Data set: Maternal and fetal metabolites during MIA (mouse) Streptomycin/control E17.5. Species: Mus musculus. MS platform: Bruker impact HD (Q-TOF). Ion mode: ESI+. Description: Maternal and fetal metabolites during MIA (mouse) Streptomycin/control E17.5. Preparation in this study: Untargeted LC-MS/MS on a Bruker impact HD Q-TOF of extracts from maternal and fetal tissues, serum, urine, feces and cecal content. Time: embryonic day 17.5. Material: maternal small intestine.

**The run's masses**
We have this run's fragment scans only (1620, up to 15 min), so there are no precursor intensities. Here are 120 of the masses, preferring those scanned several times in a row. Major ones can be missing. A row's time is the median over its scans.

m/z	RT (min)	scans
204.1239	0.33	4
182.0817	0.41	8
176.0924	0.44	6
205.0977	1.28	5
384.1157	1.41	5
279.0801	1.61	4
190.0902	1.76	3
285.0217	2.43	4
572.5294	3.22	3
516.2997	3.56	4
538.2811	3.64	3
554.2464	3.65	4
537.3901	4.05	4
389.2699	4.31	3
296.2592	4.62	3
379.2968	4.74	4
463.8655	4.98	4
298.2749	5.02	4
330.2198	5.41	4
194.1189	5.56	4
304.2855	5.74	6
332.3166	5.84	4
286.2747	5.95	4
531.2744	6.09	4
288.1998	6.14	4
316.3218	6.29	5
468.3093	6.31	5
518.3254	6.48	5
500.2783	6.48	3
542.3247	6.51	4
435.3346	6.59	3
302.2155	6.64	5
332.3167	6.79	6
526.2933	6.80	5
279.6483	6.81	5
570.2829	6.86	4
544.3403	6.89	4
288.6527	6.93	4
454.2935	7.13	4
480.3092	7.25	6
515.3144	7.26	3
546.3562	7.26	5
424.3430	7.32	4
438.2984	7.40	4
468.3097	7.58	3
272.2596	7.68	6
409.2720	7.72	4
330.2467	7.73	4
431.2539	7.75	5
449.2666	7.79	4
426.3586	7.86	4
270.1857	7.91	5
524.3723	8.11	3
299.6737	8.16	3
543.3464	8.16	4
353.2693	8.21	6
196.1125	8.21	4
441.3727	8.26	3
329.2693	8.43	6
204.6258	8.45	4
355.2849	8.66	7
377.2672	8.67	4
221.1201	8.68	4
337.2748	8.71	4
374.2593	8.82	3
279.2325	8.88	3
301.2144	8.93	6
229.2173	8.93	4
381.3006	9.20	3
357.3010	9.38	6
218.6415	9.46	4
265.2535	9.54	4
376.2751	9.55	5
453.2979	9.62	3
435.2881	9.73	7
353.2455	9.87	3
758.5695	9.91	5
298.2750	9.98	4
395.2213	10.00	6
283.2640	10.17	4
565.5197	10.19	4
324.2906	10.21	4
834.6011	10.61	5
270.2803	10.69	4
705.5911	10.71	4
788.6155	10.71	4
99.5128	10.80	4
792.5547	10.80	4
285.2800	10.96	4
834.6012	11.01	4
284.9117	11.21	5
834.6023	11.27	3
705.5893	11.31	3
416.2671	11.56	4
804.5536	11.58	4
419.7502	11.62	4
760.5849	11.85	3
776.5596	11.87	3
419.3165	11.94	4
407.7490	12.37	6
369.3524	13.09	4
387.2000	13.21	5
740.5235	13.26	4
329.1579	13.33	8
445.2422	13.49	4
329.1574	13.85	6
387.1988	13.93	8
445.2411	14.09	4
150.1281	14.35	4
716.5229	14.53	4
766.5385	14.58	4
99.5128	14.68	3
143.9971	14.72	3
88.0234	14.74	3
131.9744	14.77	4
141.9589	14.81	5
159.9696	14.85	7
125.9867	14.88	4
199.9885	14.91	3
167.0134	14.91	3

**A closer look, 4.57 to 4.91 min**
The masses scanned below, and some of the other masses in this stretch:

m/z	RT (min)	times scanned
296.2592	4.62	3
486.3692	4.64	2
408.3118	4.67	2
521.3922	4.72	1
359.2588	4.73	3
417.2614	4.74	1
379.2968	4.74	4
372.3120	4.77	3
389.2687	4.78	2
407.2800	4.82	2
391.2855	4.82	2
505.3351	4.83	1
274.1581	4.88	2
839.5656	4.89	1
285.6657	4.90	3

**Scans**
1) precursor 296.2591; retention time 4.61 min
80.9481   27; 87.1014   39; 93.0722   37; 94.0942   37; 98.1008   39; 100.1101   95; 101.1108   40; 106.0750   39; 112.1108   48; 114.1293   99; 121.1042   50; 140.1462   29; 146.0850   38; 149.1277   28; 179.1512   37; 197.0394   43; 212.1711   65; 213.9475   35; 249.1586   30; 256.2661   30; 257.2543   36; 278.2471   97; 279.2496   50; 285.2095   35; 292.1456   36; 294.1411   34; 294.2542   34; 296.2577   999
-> Ion formula probably C18H34NO2+.

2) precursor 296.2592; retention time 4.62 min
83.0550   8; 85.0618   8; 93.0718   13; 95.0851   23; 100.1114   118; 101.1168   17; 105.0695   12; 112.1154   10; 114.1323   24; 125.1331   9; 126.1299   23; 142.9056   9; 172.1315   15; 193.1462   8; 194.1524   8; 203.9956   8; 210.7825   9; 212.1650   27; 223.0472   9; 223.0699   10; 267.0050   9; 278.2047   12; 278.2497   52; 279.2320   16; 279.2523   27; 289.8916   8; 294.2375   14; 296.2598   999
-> The ion is C18H34NO2+. Estimated probability 1.00.

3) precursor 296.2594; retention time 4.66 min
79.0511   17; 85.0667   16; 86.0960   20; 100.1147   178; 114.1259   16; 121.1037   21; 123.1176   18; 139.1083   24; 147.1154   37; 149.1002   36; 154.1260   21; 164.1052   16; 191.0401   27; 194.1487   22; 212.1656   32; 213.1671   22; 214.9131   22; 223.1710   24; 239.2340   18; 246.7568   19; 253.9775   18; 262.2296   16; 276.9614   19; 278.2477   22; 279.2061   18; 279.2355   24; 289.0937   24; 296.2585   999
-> Mass differences fit H2O to 278.2477. Ion formula probably C18H34NO2+.

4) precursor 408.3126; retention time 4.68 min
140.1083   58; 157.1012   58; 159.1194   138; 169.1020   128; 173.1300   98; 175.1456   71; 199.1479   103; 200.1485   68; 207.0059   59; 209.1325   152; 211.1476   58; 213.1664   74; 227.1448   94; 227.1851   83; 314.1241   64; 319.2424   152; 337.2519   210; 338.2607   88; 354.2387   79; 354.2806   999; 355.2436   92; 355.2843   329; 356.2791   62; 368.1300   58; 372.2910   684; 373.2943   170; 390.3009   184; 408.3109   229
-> Ion C24H42NO4+, likely [M+H]+ of C24H41NO4; structure open. Estimated probability 0.93. Likely class: Steroids and steroid derivatives.
Possible structures for C24H41NO4 [M+H]+ (probability): CC(CCC(N)=O)C1CCC2C3C(O)CC4CC(O)CCC4(C)C3CC(O)C12C: 49% | CC(CCC(=O)O)C1CCC2C3C(O)CC4CC(N)CCC4(C)C3CC(O)C12C: 6% | CC(CCC(N)=O)C1CCC2C3C(O)C(O)C4CC(O)CCC4(C)C3CCC12C (in silico): 3% | other: 42%

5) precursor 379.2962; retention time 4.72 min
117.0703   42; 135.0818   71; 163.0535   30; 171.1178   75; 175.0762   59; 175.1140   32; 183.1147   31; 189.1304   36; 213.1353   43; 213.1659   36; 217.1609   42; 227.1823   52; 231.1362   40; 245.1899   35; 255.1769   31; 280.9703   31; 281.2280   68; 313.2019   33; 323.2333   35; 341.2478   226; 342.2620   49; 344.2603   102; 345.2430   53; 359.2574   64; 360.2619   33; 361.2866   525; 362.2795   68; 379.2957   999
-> Mass differences fit H2O to 361.2866. Ion formula probably C22H39N2O3+. Estimated probability 0.76.

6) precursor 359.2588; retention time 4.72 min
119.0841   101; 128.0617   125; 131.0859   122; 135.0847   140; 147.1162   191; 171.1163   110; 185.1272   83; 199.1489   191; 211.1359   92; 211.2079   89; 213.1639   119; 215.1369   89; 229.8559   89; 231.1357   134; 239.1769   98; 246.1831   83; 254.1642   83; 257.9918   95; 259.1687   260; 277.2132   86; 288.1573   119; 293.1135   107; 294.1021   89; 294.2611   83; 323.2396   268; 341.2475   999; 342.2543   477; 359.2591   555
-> The ion is C23H35O3+. Estimated probability 0.99.
Possible structures for C23H38O5 [M+H-2H2O]+ (probability): Norcholic acid, CC(CC(=O)O)C1CCC2C3C(O)CC4CC(O)CCC4(C)C3CC(O)C12C: 21% | other: 79%

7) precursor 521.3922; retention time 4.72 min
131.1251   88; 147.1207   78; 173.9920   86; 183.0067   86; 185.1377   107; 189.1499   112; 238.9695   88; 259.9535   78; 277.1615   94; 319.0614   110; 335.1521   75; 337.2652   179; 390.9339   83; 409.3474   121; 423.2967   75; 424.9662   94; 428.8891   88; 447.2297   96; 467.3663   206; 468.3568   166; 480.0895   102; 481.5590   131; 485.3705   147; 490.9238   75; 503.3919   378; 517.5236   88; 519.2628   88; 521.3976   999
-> Mass differences fit 2 H2O to 485.3705.

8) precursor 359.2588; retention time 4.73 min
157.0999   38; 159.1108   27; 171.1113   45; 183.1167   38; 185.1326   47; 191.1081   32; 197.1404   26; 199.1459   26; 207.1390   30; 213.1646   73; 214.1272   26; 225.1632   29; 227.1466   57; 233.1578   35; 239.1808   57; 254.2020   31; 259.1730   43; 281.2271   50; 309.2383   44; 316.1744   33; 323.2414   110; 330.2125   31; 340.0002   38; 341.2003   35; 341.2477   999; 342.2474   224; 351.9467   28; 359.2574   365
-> Mass differences fit H2O to 341.2477. The ion is C23H35O3+. This scan alone may not settle the call. Estimated probability 0.96.
Possible structures (probability): Norcholic acid, CC(CC(=O)O)C1CCC2C3C(O)CC4CC(O)CCC4(C)C3CC(O)C12C as [M+H-2H2O]+: 13% | CC(CC(=O)O)C1CCC2C3C=CC4CC(O)CCC4(C)C3CC(O)C12C as [M+H-H2O]+: 5% | other: 82%

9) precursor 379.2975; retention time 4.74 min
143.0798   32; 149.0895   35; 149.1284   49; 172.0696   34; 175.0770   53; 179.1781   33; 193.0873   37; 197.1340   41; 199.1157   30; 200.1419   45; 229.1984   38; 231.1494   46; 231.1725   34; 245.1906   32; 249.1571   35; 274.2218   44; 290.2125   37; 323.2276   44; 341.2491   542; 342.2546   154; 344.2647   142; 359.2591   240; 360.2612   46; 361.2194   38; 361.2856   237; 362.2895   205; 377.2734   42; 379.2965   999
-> Mass differences fit H2O to 361.2856. Ion formula probably C22H39N2O3+. This scan alone may not settle the call.

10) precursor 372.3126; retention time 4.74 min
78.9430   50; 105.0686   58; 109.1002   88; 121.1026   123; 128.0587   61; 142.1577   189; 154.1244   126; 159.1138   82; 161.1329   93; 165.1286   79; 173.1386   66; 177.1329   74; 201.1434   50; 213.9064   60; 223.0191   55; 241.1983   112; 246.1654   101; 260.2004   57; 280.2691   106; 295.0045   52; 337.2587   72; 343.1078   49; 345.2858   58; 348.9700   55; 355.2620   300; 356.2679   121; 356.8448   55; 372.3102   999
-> Ion formula probably C21H42NO4+. This scan alone may not settle the call.

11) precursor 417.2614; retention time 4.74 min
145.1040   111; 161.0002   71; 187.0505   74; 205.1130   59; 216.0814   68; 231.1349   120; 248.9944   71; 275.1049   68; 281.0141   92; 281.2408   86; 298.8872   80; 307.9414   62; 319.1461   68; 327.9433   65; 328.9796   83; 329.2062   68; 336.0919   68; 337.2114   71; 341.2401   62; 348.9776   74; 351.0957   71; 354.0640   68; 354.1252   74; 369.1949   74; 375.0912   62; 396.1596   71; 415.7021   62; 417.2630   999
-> Ion formula probably C23H38NaO5+. This ion alone may not settle the call.

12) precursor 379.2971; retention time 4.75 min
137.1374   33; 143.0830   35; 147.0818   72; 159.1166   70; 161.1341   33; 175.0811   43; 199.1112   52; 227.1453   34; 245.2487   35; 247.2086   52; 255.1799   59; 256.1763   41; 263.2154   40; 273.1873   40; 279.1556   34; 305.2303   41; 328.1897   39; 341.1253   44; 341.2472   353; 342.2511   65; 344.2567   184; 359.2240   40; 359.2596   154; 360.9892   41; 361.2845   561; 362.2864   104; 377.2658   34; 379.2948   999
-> Ion formula probably C22H39N2O3+. This scan alone may not settle the call.

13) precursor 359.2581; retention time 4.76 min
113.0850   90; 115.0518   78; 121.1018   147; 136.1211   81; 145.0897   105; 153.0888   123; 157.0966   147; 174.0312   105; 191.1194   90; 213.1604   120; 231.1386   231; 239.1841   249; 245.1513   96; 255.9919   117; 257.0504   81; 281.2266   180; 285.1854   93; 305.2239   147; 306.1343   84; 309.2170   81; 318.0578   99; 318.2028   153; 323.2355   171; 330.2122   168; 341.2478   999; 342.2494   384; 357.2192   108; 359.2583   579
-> Mass differences fit H2O to 341.2478. The ion is C23H35O3+.

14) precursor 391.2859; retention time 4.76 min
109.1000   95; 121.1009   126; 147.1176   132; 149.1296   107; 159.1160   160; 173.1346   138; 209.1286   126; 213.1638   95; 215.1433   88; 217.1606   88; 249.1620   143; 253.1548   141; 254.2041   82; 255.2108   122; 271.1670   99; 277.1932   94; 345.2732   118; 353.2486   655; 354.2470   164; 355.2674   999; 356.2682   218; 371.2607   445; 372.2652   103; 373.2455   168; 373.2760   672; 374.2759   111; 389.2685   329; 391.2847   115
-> Mass differences fit H2O to 373.2760. The ion is C24H39O4+. This scan alone may not settle the call.

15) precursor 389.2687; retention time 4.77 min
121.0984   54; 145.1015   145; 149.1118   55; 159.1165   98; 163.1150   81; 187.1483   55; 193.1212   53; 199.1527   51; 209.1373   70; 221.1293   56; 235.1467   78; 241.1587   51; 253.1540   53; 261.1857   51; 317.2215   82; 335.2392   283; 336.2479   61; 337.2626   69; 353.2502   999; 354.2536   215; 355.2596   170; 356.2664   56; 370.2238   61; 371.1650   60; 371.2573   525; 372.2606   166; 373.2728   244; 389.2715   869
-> Mass differences fit H2O to 371.2573. Ion C24H37O4+, likely [M+H]+ of C24H36O4; structure open.

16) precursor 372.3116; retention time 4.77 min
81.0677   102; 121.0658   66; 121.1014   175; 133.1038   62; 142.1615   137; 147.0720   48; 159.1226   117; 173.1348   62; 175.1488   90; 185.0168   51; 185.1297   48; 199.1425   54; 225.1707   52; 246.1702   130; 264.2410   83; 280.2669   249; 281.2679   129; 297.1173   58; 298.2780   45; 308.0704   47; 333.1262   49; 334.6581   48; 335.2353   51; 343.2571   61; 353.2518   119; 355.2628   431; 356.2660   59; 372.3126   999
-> Ion formula probably C21H42NO4+.

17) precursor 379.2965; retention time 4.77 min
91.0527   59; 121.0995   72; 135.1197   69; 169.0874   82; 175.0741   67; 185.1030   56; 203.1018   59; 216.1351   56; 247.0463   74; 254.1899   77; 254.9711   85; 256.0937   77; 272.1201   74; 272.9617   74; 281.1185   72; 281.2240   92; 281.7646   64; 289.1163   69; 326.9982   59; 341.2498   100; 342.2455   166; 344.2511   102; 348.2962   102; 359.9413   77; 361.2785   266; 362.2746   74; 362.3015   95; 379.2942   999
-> Ion formula probably C22H39N2O3+. This scan alone may not settle the call.

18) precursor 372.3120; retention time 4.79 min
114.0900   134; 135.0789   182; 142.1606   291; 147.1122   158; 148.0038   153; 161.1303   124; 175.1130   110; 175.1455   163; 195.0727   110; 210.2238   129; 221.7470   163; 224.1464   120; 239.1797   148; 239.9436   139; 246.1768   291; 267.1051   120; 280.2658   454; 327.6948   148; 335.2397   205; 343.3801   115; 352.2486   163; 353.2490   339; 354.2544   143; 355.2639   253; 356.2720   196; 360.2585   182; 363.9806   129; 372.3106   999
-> Ion formula probably C21H42NO4+. Much of the strong signal is not assigned to this ion.

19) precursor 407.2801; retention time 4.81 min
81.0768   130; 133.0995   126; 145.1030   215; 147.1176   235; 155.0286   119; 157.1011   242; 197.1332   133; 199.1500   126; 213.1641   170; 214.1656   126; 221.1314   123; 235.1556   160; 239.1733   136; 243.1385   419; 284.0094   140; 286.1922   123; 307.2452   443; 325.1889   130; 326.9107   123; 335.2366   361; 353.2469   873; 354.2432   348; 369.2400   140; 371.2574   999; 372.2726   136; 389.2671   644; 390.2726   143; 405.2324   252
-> Mass differences fit 2 H2O to 371.2574, 3 H2O to 353.2469. By mass alone: 157.1011 C12H13+, 147.1176 C11H15+.

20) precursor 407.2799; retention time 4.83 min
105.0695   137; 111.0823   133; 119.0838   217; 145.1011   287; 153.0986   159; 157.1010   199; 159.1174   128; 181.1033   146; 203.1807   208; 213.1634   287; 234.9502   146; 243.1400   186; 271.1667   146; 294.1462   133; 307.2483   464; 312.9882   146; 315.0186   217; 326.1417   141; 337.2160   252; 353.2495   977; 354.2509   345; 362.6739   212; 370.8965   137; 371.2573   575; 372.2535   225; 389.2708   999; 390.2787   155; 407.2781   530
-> The ion is C24H39O5+. Estimated probability 1.00. Likely class: Steroids and steroid derivatives.

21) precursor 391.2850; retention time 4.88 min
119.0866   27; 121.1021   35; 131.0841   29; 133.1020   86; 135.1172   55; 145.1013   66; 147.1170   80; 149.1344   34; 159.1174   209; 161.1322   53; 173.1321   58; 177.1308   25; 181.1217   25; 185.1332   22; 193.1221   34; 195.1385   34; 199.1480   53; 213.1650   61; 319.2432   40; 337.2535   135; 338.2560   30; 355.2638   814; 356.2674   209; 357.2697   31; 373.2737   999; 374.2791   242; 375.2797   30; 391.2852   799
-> The ion is C24H39O4+. Estimated probability 1.00. Likely class: Steroids and steroid derivatives.

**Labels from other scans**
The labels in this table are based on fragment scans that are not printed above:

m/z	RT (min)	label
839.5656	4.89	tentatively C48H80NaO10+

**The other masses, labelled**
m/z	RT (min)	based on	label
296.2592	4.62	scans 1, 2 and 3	tentatively C18H34NO2+
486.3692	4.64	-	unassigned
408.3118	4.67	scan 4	probably C24H41NO4 [M+H]+
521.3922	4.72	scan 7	unassigned
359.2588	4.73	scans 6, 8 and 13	C23H35O3+
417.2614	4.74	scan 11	tentatively C23H38NaO5+
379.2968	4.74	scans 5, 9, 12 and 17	tentatively C22H39N2O3+
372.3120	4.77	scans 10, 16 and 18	tentatively C21H42NO4+
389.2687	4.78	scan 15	probably C24H36O4 [M+H]+
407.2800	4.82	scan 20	C24H39O5+
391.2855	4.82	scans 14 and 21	probably C24H39O4+
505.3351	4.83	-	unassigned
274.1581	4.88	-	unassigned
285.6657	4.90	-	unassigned